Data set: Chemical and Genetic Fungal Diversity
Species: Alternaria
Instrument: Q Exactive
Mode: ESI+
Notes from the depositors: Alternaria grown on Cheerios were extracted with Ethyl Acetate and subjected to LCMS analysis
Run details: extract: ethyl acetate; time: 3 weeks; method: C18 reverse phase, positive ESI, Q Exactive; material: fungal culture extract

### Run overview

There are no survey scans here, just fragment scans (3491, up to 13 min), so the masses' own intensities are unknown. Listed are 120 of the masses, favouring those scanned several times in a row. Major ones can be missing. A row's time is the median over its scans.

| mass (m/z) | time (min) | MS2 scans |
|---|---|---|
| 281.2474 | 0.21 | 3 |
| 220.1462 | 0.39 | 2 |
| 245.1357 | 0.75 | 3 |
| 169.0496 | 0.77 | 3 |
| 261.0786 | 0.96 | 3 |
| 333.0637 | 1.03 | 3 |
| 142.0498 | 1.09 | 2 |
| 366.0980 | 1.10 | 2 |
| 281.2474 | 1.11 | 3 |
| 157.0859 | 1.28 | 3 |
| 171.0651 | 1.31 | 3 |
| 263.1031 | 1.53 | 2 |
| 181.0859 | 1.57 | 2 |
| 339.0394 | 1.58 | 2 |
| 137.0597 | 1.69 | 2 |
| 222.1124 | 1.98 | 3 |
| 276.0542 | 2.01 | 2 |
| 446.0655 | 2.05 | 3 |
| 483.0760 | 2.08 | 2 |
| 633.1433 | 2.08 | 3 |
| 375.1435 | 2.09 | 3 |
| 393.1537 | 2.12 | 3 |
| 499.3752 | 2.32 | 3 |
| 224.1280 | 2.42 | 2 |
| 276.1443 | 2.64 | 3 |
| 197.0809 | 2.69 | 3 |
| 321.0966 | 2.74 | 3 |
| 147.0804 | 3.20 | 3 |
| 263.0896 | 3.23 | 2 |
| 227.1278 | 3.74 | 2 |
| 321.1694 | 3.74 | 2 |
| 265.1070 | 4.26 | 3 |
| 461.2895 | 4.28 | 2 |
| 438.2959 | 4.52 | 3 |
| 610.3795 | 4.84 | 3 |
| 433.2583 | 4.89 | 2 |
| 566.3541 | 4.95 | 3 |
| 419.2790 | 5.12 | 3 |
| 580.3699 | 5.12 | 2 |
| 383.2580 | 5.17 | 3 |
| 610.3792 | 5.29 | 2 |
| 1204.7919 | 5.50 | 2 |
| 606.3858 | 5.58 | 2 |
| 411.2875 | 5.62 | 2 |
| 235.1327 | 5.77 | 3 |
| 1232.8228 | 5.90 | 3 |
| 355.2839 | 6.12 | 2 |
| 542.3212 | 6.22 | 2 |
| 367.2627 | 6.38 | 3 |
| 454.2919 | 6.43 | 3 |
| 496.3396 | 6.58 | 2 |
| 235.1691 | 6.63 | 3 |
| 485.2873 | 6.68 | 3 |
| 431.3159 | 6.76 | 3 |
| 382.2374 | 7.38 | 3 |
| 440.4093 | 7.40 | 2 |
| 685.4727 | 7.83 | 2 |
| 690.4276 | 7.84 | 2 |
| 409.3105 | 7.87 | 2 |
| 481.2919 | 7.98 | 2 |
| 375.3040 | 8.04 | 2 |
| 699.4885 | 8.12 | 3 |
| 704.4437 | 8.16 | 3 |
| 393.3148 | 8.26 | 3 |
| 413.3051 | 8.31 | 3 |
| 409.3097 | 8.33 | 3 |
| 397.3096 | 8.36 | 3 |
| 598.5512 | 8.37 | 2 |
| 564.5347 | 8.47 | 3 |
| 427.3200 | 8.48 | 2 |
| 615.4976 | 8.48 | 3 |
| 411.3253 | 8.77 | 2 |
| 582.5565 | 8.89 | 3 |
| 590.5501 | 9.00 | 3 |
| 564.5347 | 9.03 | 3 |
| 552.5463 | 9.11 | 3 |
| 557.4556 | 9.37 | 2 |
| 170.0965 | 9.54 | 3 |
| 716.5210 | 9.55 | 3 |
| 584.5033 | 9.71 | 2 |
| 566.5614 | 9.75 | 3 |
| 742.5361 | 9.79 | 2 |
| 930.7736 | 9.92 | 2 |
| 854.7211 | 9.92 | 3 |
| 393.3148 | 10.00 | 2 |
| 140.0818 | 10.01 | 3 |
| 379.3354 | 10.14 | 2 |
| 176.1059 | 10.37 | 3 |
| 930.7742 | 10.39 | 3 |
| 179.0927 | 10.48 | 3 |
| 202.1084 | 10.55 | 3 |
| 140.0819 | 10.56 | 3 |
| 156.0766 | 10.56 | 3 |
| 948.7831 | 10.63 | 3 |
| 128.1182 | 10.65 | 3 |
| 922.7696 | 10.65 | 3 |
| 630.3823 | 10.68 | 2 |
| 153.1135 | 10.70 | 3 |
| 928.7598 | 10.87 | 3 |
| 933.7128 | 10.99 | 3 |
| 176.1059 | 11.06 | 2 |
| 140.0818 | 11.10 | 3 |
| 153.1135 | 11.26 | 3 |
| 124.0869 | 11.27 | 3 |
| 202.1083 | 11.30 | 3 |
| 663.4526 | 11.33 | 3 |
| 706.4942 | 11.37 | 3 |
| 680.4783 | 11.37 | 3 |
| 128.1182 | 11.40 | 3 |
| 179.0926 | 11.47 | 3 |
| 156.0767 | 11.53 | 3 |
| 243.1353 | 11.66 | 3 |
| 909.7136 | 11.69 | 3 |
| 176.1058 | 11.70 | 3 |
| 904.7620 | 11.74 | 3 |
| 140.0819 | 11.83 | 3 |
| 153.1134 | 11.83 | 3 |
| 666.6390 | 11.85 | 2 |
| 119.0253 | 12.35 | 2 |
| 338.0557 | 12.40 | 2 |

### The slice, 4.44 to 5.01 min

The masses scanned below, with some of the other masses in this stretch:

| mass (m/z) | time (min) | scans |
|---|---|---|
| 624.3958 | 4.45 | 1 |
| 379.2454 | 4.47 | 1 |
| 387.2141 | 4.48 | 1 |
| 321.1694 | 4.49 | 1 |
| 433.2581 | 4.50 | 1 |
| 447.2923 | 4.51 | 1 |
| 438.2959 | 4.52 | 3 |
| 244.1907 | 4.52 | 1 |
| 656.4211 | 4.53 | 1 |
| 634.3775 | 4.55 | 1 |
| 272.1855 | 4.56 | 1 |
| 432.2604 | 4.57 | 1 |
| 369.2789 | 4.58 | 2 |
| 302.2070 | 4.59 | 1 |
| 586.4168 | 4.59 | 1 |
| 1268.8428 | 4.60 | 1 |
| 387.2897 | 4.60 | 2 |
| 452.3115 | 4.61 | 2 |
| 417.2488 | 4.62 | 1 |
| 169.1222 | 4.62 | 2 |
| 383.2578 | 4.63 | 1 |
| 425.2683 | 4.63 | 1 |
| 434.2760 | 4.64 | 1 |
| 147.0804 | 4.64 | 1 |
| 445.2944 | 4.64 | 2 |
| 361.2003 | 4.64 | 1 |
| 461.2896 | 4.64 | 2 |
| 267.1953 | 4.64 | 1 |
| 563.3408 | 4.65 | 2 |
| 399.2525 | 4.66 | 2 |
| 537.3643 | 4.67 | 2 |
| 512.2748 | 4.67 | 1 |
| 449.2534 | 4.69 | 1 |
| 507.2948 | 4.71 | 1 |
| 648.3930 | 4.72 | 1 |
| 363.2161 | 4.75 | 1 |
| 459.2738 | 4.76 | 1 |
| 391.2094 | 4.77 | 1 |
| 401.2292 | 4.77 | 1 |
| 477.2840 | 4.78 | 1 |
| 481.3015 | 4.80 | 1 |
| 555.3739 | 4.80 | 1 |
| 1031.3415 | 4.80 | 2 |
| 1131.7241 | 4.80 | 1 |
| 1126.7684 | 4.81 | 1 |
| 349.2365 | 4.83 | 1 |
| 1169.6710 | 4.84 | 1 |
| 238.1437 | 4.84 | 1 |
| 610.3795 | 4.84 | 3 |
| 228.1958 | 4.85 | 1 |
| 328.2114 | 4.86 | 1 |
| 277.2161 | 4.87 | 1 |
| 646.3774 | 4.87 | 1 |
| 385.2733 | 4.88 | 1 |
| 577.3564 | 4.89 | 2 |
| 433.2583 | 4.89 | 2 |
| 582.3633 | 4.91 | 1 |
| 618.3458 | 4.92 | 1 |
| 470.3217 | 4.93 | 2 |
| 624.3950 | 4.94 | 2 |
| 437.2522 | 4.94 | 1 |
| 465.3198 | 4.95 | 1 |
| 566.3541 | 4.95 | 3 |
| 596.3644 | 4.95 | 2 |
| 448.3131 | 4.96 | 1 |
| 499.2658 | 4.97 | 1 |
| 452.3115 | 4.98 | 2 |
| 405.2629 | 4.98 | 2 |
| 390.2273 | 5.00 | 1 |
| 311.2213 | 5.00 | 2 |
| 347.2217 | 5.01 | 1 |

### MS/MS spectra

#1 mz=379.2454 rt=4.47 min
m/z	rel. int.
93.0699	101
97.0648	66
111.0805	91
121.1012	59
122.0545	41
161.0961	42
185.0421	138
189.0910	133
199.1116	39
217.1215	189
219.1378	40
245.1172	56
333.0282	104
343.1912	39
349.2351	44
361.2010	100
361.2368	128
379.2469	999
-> C20H36NaO5+; most likely C20H36O5 as [M+Na]+. No structure assigned.
Peaks: 379.2469 precursor; 349.2351 C19H34NaO4+ loss of CH2O; 199.1116 C14H15O+; 189.0910 C12H13O2+; 185.0421 C6H10NaO5+ loss of C14H26; 161.0961 C11H13O+; 121.1012 C9H13+; 111.0805 C7H11O+; 97.0648 C6H9O+; 93.0699 C7H9+

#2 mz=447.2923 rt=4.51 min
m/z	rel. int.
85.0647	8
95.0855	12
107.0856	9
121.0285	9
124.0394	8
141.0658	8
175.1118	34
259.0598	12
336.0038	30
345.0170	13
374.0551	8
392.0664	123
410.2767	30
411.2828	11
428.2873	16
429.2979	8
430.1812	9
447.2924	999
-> Fragments with one fitting formula: 141.0658 C6H9N2O2+, 124.0394 C6H6NO2+, 107.0856 C8H11+, 95.0855 C7H11+, 85.0647 C5H9O+.

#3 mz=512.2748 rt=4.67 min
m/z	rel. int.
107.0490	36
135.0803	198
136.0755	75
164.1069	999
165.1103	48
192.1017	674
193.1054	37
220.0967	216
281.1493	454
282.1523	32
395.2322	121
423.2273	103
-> C28H38N3O6+; most likely C28H37N3O6 as [M+H]+. No structure assigned. Likely class: Carboxylic acids and derivatives.
Peaks: 423.2273 C25H31N2O4+ loss of C3H7NO2; 395.2322 C24H31N2O3+ loss of C4H7NO3; 281.1493 C14H21N2O4+; 220.0967 C12H14NO3+; 192.1017 C11H14NO2+; 164.1069 C10H14NO+; 136.0755 C8H10NO+; 135.0803 C9H11O+

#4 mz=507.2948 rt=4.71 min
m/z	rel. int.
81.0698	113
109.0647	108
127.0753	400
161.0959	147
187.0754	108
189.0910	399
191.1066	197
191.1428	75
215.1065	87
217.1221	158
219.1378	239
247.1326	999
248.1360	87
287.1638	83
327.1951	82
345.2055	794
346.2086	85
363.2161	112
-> The ion is C28H43O8+.
Peaks: 363.2161 C21H31O5+ loss of C7H12O3; 345.2055 C21H29O4+ loss of C7H14O4; 327.1951 C21H27O3+ loss of C7H16O5; 287.1638 C18H23O3+; 247.1326 C15H19O3+; 219.1378 C14H19O2+; 217.1221 C14H17O2+; 215.1065 C14H15O2+; 191.1428 C13H19O+; 191.1066 C12H15O2+; 189.0910 C12H13O2+; 187.0754 C12H11O2+; 161.0959 C11H13O+; 127.0753 C7H11O2+; 109.0647 C7H9O+; 81.0698 C6H9+

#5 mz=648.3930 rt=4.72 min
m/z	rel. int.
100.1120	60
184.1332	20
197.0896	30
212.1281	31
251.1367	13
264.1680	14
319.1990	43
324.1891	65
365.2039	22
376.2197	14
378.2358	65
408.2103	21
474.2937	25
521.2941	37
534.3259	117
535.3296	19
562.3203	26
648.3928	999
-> C31H55N5NaO8+; most likely C31H55N5O8 as [M+Na]+. No structure assigned. Likely class: Peptidomimetics.
Peaks: 648.3928 precursor; 562.3203 C26H45N5NaO7+ loss of C5H10O; 534.3259 C25H45N5NaO6+ loss of C6H10O2; 521.2941 C24H42N4NaO7+ loss of C7H13NO; 408.2103 C18H31N3NaO6+; 324.1891 C14H27N3NaO4+; 319.1990 C16H28N2NaO3+; 264.1680 C12H23N3NaO2+; 251.1367 C11H20N2NaO3+; 212.1281 C11H18NO3+; 197.0896 C7H14N2NaO3+; 184.1332 C10H18NO2+; 100.1120 C6H14N+

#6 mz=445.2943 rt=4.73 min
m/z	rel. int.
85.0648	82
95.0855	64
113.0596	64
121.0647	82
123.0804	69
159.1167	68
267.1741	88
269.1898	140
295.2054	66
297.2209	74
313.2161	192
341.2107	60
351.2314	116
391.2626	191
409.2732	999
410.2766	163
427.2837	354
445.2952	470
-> The ion is C27H41O5+.
Peaks: 445.2952 precursor; 427.2837 C27H39O4+ loss of H2O; 409.2732 C27H37O3+ loss of 2 H2O; 391.2626 C27H35O2+ loss of 3 H2O; 351.2314 C24H31O2+; 341.2107 C22H29O3+ loss of C5H12O2; 313.2161 C21H29O2+ loss of C6H12O3; 297.2209 C21H29O+ loss of C6H12O4; 295.2054 C21H27O+ loss of C6H14O4; 269.1898 C19H25O+ loss of C8H16O4; 267.1741 C19H23O+ loss of C8H18O4; 159.1167 C12H15+; 123.0804 C8H11O+; 121.0647 C8H9O+; 113.0596 C6H9O2+; 95.0855 C7H11+; 85.0648 C5H9O+

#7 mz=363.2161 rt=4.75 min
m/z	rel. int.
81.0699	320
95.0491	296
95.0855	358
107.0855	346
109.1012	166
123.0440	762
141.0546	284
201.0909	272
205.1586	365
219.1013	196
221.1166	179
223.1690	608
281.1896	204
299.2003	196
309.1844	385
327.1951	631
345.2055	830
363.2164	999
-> The ion is C21H31O5+. Likely class: Prenol lipids.
Peaks: 363.2164 precursor; 345.2055 C21H29O4+ loss of H2O; 327.1951 C21H27O3+ loss of 2 H2O; 309.1844 C21H25O2+ loss of 3 H2O; 299.2003 C20H27O2+ loss of CH2O2 + H2O; 281.1896 C20H25O+; 223.1690 C14H23O2+ loss of C7H8O3; 221.1166 C13H17O3+ loss of C8H14O2; 219.1013 C13H15O3+ loss of C8H16O2; 205.1586 C14H21O+ loss of C7H10O4; 201.0909 C13H13O2+ loss of C8H18O3; 141.0546 C7H9O3+; 123.0440 C7H7O2+; 109.1012 C8H13+; 107.0855 C8H11+; 95.0855 C7H11+; 95.0491 C6H7O+; 81.0699 C6H9+

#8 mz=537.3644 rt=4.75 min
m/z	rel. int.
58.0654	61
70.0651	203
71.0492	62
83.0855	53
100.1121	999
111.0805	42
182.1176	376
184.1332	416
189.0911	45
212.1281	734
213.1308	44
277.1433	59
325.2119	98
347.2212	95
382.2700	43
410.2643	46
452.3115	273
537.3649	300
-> C28H49N4O6+; most likely C28H48N4O6 as [M+H]+. No structure assigned. Likely class: Peptidomimetics.
Peaks: 537.3649 precursor; 452.3115 C24H42N3O5+ loss of C4H7NO; 410.2643 C21H36N3O5+ loss of C7H13NO; 382.2700 C20H36N3O4+ loss of C8H13NO2; 347.2212 C21H31O4+ loss of C7H18N4O2; 325.2119 C17H29N2O4+; 277.1433 C16H21O4+; 212.1281 C11H18NO3+; 189.0911 C12H13O2+; 184.1332 C10H18NO2+; 182.1176 C10H16NO2+; 111.0805 C7H11O+; 100.1121 C6H14N+; 83.0855 C6H11+; 71.0492 C4H7O+; 70.0651 C4H8N+; 58.0654 C3H8N+

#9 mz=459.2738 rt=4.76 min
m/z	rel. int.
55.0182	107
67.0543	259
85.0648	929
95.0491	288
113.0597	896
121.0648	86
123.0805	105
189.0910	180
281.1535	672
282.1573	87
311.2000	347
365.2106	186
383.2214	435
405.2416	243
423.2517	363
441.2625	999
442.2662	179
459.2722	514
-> The ion is C27H39O6+.
Peaks: 459.2722 precursor; 441.2625 C27H37O5+ loss of H2O; 423.2517 C27H35O4+ loss of 2 H2O; 405.2416 C27H33O3+ loss of 3 H2O; 383.2214 C24H31O4+ loss of C3H8O2; 365.2106 C24H29O3+; 311.2000 C21H27O2+ loss of C6H12O4; 281.1535 C19H21O2+ loss of C8H18O4; 189.0910 C12H13O2+; 123.0805 C8H11O+; 121.0648 C8H9O+; 113.0597 C6H9O2+; 95.0491 C6H7O+; 85.0648 C5H9O+; 67.0543 C5H7+; 55.0182 C3H3O+

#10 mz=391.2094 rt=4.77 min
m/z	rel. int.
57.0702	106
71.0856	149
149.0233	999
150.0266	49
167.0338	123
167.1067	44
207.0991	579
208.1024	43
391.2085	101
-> The ion is C20H32NaO6+.
Peaks: 391.2085 precursor; 207.0991 C10H16NaO3+ loss of C10H16O3; 167.1067 C10H15O2+; 167.0338 C8H7O4+; 149.0233 C8H5O3+; 71.0856 C5H11+; 57.0702 C4H9+

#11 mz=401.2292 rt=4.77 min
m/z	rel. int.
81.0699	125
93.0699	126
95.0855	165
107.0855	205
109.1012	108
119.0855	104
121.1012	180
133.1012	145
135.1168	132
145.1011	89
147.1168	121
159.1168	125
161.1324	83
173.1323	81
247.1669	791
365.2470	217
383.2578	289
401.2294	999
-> C22H34NaO5+; most likely C22H34O5 as [M+Na]+. No structure assigned.
Peaks: 401.2294 precursor; 247.1669 C14H24NaO2+ loss of C8H10O3; 173.1323 C13H17+; 161.1324 C12H17+; 159.1168 C12H15+; 147.1168 C11H15+; 145.1011 C11H13+; 135.1168 C10H15+; 133.1012 C10H13+; 121.1012 C9H13+; 119.0855 C9H11+; 109.1012 C8H13+; 107.0855 C8H11+; 95.0855 C7H11+; 93.0699 C7H9+; 81.0699 C6H9+

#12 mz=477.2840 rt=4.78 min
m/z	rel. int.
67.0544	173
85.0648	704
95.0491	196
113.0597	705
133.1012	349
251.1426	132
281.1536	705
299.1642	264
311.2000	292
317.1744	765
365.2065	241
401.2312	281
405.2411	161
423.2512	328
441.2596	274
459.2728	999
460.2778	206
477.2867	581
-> The ion is C27H41O7+.
Peaks: 477.2867 precursor; 459.2728 C27H39O6+ loss of H2O; 405.2411 C27H33O3+; 401.2312 C24H33O5+ loss of C3H8O2; 317.1744 C19H25O4+ loss of C8H16O3; 311.2000 C21H27O2+ loss of C6H14O5; 299.1642 C19H23O3+ loss of C8H18O4; 251.1426 C18H19O+; 133.1012 C10H13+; 113.0597 C6H9O2+; 95.0491 C6H7O+; 85.0648 C5H9O+; 67.0544 C5H7+

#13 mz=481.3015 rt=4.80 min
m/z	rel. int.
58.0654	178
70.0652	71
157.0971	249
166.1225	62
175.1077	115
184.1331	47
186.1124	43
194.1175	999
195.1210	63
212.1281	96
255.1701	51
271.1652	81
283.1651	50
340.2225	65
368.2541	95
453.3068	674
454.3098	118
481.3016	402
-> C24H41N4O6+; most likely C24H40N4O6 as [M+H]+. No structure assigned. Likely class: Peptidomimetics.
Peaks: 481.3016 precursor; 453.3068 C23H41N4O5+ loss of CO; 368.2541 C19H34N3O4+ loss of C5H7NO2; 340.2225 C17H30N3O4+ loss of C7H11NO2; 283.1651 C14H23N2O4+ loss of C10H18N2O2; 271.1652 C13H23N2O4+; 255.1701 C13H23N2O3+; 212.1281 C11H18NO3+; 194.1175 C11H16NO2+; 186.1124 C9H16NO3+; 184.1331 C10H18NO2+; 175.1077 C7H15N2O3+; 166.1225 C10H16NO+; 157.0971 C7H13N2O2+; 70.0652 C4H8N+; 58.0654 C3H8N+

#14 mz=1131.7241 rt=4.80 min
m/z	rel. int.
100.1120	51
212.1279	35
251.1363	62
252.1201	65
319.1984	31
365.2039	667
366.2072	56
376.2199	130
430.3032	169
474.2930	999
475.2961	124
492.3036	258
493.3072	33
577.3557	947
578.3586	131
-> The ion is C56H100N8NaO14+. Likely class: Carboxylic acids and derivatives.
Peaks: 100.1120 C6H14N+

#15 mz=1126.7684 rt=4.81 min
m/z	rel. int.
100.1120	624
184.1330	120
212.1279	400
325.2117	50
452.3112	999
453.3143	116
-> The ion is C56H104N9O14+. Another ion of the same compound would help confirm this.
Peaks: 452.3112 C24H42N3O5+; 325.2117 C17H29N2O4+; 212.1279 C11H18NO3+; 184.1330 C10H18NO2+; 100.1120 C6H14N+

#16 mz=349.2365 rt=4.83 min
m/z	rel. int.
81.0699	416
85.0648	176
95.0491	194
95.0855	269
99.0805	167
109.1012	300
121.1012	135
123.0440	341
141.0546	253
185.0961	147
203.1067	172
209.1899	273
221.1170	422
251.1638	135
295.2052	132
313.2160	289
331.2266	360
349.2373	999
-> The ion is C21H33O4+. Likely class: Prenol lipids.
Peaks: 349.2373 precursor; 331.2266 C21H31O3+ loss of H2O; 313.2160 C21H29O2+ loss of 2 H2O; 295.2052 C21H27O+ loss of 3 H2O; 251.1638 C15H23O3+ loss of C6H10O; 221.1170 C13H17O3+ loss of C8H16O; 209.1899 C14H25O+ loss of C7H8O3; 203.1067 C13H15O2+ loss of C8H18O2; 185.0961 C13H13O+; 141.0546 C7H9O3+; 123.0440 C7H7O2+; 121.1012 C9H13+; 109.1012 C8H13+; 99.0805 C6H11O+; 95.0855 C7H11+; 95.0491 C6H7O+; 85.0648 C5H9O+; 81.0699 C6H9+

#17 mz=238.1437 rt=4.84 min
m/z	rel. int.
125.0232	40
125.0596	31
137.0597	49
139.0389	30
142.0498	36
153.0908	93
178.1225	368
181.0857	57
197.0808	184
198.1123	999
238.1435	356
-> The ion is C13H20NO3+.
Peaks: 238.1435 precursor; 198.1123 C10H16NO3+ loss of C3H4; 181.0857 C10H13O3+ loss of C3H7N; 178.1225 C11H16NO+ loss of C2H4O2; 153.0908 C9H13O2+ loss of C4H7NO; 137.0597 C8H9O2+ loss of C5H11NO; 125.0232 C6H5O3+ loss of C7H15N

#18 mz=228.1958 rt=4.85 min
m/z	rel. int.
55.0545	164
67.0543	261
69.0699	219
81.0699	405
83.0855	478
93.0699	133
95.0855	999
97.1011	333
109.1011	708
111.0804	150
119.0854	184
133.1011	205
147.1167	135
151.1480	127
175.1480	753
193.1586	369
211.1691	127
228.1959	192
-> The ion is C13H26NO2+. Likely class: Fatty Acyls.
Peaks: 228.1959 precursor; 211.1691 C13H23O2+ loss of NH3; 193.1586 C13H21O+ loss of H2O + NH3; 175.1480 C13H19+ loss of 2 H2O + NH3; 151.1480 C11H19+ loss of C2H7NO2; 147.1167 C11H15+; 133.1011 C10H13+; 119.0854 C9H11+; 111.0804 C7H11O+ loss of C6H15NO; 109.1011 C8H13+ loss of C5H13NO2; 97.1011 C7H13+ loss of C6H13NO2; 95.0855 C7H11+ loss of C6H15NO2; 93.0699 C7H9+; 83.0855 C6H11+ loss of C7H15NO2; 81.0699 C6H9+ loss of C7H17NO2; 69.0699 C5H9+ loss of C8H17NO2; 67.0543 C5H7+ loss of C8H19NO2; 55.0545 C4H7+ loss of C9H19NO2

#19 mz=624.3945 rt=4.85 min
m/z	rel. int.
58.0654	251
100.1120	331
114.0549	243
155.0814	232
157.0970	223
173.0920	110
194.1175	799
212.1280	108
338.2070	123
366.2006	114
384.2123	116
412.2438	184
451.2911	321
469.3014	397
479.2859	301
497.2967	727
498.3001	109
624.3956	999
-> C31H54N5O8+; most likely C31H53N5O8 as [M+H]+. No structure assigned. Likely class: Peptidomimetics.
Peaks: 624.3956 precursor; 497.2967 C24H41N4O7+ loss of C7H13NO; 479.2859 C24H39N4O6+ loss of C7H15NO2; 469.3014 C23H41N4O6+ loss of C8H13NO2; 451.2911 C23H39N4O5+ loss of C8H15NO3; 412.2438 C20H34N3O6+; 384.2123 C18H30N3O6+; 338.2070 C17H28N3O4+; 212.1280 C11H18NO3+; 194.1175 C11H16NO2+; 173.0920 C7H13N2O3+; 157.0970 C7H13N2O2+; 155.0814 C7H11N2O2+; 114.0549 C5H8NO2+; 100.1120 C6H14N+; 58.0654 C3H8N+

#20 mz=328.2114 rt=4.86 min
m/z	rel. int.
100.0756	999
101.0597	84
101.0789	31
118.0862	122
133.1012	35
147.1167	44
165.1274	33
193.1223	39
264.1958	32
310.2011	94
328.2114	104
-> The ion is C17H30NO5+.
Peaks: 328.2114 precursor; 310.2011 C17H28NO4+ loss of H2O; 147.1167 C11H15+ loss of C6H15NO5; 118.0862 C5H12NO2+; 101.0597 C5H9O2+; 100.0756 C5H10NO+

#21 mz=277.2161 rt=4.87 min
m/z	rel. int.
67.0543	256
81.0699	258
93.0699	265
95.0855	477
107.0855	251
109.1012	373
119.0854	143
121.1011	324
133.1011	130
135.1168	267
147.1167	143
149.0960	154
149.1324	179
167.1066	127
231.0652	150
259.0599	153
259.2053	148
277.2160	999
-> The ion is C18H29O2+. Likely class: Fatty Acyls. Possibly formed in the source.
Peaks: 277.2160 precursor; 259.2053 C18H27O+ loss of H2O; 167.1066 C10H15O2+ loss of C8H14; 149.1324 C11H17+ loss of C7H12O2; 149.0960 C10H13O+ loss of C8H16O; 147.1167 C11H15+ loss of C7H14O2; 135.1168 C10H15+ loss of C8H14O2; 133.1011 C10H13+ loss of C8H16O2; 121.1011 C9H13+ loss of C9H16O2; 119.0854 C9H11+ loss of C9H18O2; 109.1012 C8H13+ loss of C10H16O2; 107.0855 C8H11+ loss of C10H18O2; 95.0855 C7H11+ loss of C11H18O2; 93.0699 C7H9+ loss of C11H20O2; 81.0699 C6H9+ loss of C12H20O2; 67.0543 C5H7+

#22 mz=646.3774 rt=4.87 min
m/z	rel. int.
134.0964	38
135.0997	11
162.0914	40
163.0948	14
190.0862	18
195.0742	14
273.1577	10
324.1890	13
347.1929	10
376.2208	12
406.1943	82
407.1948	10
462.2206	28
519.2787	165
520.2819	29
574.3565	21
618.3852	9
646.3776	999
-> Comes out with scan 19, and together they fit one molecule, C31H53N5O8, as [M+H]+ there and [M+Na]+ here. That would make the ion C31H53N5NaO8+.
Peaks: 646.3776 precursor; 618.3852 C30H53N5NaO7+ loss of CO; 574.3565 C28H49N5NaO6+ loss of C3H4O2; 519.2787 C24H40N4NaO7+ loss of C7H13NO; 462.2206 C21H33N3NaO7+ loss of C10H20N2O; 376.2208 C18H31N3NaO4+; 324.1890 C14H27N3NaO4+; 273.1577 C14H22N2NaO2+; 195.0742 C7H12N2NaO3+; 190.0862 C11H12NO2+; 162.0914 C10H12NO+; 134.0964 C9H12N+

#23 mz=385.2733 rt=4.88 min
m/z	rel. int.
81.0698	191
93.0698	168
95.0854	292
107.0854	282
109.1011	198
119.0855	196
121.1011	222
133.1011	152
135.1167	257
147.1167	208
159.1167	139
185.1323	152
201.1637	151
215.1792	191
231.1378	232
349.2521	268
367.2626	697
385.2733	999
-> The ion is C25H37O3+.
Peaks: 385.2733 precursor; 367.2626 C25H35O2+ loss of H2O; 349.2521 C25H33O+ loss of 2 H2O; 231.1378 C15H19O2+ loss of C10H18O; 215.1792 C16H23+ loss of C9H14O3; 201.1637 C15H21+ loss of C10H16O3; 185.1323 C14H17+; 159.1167 C12H15+; 147.1167 C11H15+; 135.1167 C10H15+; 133.1011 C10H13+; 121.1011 C9H13+; 119.0855 C9H11+; 109.1011 C8H13+; 107.0854 C8H11+; 95.0854 C7H11+; 93.0698 C7H9+; 81.0698 C6H9+

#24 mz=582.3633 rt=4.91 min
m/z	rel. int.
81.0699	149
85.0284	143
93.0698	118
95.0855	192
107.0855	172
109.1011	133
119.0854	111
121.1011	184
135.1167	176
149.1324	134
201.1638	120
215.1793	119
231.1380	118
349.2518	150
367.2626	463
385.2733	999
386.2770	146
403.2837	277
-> C31H52NO9+; most likely C31H48O9 as [M+NH4]+. No structure assigned.
Peaks: 403.2837 C25H39O4+ loss of C6H13NO5; 385.2733 C25H37O3+ loss of C6H15NO6; 231.1380 C15H19O2+; 215.1793 C16H23+; 201.1638 C15H21+; 149.1324 C11H17+; 135.1167 C10H15+; 121.1011 C9H13+; 119.0854 C9H11+; 109.1011 C8H13+; 107.0855 C8H11+; 95.0855 C7H11+; 93.0698 C7H9+; 85.0284 C4H5O2+; 81.0699 C6H9+

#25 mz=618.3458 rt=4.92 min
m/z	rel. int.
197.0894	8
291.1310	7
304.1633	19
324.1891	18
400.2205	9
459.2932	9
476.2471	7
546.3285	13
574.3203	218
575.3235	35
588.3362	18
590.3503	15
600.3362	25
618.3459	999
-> C29H49N5NaO8+; most likely C29H49N5O8 as [M+Na]+. No structure assigned. Likely class: Peptidomimetics.
Peaks: 618.3459 precursor; 600.3362 C29H47N5NaO7+ loss of H2O; 590.3503 C28H49N5NaO7+ loss of CO; 588.3362 C28H47N5NaO7+ loss of CH2O; 574.3203 C27H45N5NaO7+ loss of C2H4O; 546.3285 C28H44N5O6+; 400.2205 C20H31N3NaO4+; 324.1891 C14H27N3NaO4+; 304.1633 C14H23N3NaO3+

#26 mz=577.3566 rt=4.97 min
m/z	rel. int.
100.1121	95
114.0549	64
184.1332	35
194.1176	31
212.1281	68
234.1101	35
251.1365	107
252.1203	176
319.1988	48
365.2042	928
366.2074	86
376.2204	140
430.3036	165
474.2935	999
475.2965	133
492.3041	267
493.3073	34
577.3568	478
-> C28H50N4NaO7+; most likely C28H50N4O7 as [M+Na]+. No structure assigned.
Peaks: 577.3568 precursor; 492.3041 C24H43N3NaO6+ loss of C4H7NO; 474.2935 C24H41N3NaO5+ loss of C4H9NO2; 430.3036 C23H41N3NaO3+ loss of C5H9NO4; 376.2204 C18H31N3NaO4+; 319.1988 C16H28N2NaO3+; 252.1203 C11H19NNaO4+; 251.1365 C11H20N2NaO3+; 212.1281 C11H18NO3+; 114.0549 C5H8NO2+; 100.1121 C6H14N+

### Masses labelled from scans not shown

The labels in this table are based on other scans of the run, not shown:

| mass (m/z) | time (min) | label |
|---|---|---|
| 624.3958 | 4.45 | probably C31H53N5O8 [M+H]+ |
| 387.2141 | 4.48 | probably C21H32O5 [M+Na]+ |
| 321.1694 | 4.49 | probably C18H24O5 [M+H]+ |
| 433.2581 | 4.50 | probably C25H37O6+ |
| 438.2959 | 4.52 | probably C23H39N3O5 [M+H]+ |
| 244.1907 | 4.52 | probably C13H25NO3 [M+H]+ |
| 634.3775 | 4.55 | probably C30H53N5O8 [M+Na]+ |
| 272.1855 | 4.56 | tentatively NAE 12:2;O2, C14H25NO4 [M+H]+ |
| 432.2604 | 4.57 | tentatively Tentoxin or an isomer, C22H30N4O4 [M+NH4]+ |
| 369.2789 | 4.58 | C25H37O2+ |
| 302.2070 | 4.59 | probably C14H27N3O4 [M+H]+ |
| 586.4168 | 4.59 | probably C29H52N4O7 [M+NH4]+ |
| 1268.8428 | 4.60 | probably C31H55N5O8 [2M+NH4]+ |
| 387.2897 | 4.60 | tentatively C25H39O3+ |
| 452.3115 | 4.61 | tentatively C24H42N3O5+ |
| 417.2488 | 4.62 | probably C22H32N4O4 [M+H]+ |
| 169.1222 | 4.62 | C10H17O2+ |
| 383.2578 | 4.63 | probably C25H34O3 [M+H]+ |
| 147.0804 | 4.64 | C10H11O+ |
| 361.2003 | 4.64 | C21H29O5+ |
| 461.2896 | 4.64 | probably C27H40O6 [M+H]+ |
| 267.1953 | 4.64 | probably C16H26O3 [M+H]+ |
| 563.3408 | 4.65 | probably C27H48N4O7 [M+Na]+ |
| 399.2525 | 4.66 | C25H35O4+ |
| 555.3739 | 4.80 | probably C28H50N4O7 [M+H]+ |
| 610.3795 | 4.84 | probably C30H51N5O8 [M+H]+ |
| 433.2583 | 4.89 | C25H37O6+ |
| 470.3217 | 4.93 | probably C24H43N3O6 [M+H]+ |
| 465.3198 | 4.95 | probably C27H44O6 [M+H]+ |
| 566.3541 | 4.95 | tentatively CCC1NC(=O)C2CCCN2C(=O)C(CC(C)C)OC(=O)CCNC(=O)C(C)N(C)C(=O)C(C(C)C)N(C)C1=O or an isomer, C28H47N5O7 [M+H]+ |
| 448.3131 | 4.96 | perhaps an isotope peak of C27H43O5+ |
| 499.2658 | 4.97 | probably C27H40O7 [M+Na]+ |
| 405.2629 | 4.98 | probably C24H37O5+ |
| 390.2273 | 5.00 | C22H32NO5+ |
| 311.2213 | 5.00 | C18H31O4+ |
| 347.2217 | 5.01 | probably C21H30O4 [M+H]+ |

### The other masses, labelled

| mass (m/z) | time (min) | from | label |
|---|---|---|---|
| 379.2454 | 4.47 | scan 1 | probably C20H36O5 [M+Na]+ |
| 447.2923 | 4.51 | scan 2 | unknown |
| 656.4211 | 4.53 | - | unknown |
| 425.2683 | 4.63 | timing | probably [M+H-2H2O]+ of the molecule that gives 461.2896 (C27H40O6) |
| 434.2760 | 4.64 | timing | probably [M+NH4]+ of the molecule that gives 417.2488 (C22H32N4O4) |
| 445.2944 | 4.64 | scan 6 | C27H41O5+ |
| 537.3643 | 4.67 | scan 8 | probably C28H48N4O6 [M+H]+ |
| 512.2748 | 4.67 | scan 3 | probably C28H37N3O6 [M+H]+ |
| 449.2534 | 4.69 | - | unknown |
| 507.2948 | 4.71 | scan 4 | C28H43O8+ |
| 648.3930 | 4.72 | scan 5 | probably C31H55N5O8 [M+Na]+ |
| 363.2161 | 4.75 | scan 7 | C21H31O5+ |
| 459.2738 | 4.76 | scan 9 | C27H39O6+ |
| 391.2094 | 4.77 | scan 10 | C20H32NaO6+ |
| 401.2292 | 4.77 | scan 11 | probably C22H34O5 [M+Na]+ |
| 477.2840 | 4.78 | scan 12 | C27H41O7+ |
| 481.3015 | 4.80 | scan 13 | probably C24H40N4O6 [M+H]+ |
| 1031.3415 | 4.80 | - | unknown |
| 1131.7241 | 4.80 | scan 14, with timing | probably [2M+Na]+ of the molecule that gives 555.3739 (C28H50N4O7) |
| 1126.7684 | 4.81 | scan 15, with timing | probably [2M+NH4]+ of the molecule that gives 555.3739 (C28H50N4O7) |
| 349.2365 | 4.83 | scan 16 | C21H33O4+ |
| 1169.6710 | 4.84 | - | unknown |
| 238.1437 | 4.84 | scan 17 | C13H20NO3+ |
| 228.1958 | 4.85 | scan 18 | C13H26NO2+ |
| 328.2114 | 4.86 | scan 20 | C17H30NO5+ |
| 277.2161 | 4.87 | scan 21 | C18H29O2+ |
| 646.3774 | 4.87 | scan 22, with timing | probably [M+Na]+ of the molecule that gives 624.3950 (C31H53N5O8) |
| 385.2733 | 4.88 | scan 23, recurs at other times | C25H37O3+ (perhaps background, or a peak's tail) |
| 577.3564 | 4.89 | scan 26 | probably C28H50N4O7 [M+Na]+ |
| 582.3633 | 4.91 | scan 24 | probably C31H48O9 [M+NH4]+ |
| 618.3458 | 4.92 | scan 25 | probably C29H49N5O8 [M+Na]+ |
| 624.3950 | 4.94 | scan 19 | probably C31H53N5O8 [M+H]+ |
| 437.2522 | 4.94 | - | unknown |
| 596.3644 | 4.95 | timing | probably [M+H]+ of the molecule that gives 618.3458 (C29H49N5O8) |
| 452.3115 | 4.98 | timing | probably [M+H-H2O]+ of the molecule that gives 470.3217 (C24H43N3O6) |

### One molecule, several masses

- At 4.62 min, 2 masses probably come from one molecule, C22H32N4O4: 417.2488 [M+H]+ and 434.2760 [M+NH4]+.
- At 4.64 min, 2 masses probably come from one molecule, C27H40O6: 461.2896 [M+H]+ and 425.2683 [M+H-2H2O]+.
- At 4.80 min, 3 masses probably come from one molecule, C28H50N4O7: 555.3739 [M+H]+, 1131.7241 [2M+Na]+ and 1126.7684 [2M+NH4]+.
- At 4.92 min, 2 masses probably come from one molecule, C29H49N5O8: 618.3458 [M+Na]+ and 596.3644 [M+H]+.
- At 4.93 min, 2 masses probably come from one molecule, C24H43N3O6: 470.3217 [M+H]+ and 452.3115 [M+H-H2O]+.
- At 4.94 min, 2 masses probably come from one molecule, C31H53N5O8: 624.3950 [M+H]+ and 646.3774 [M+Na]+.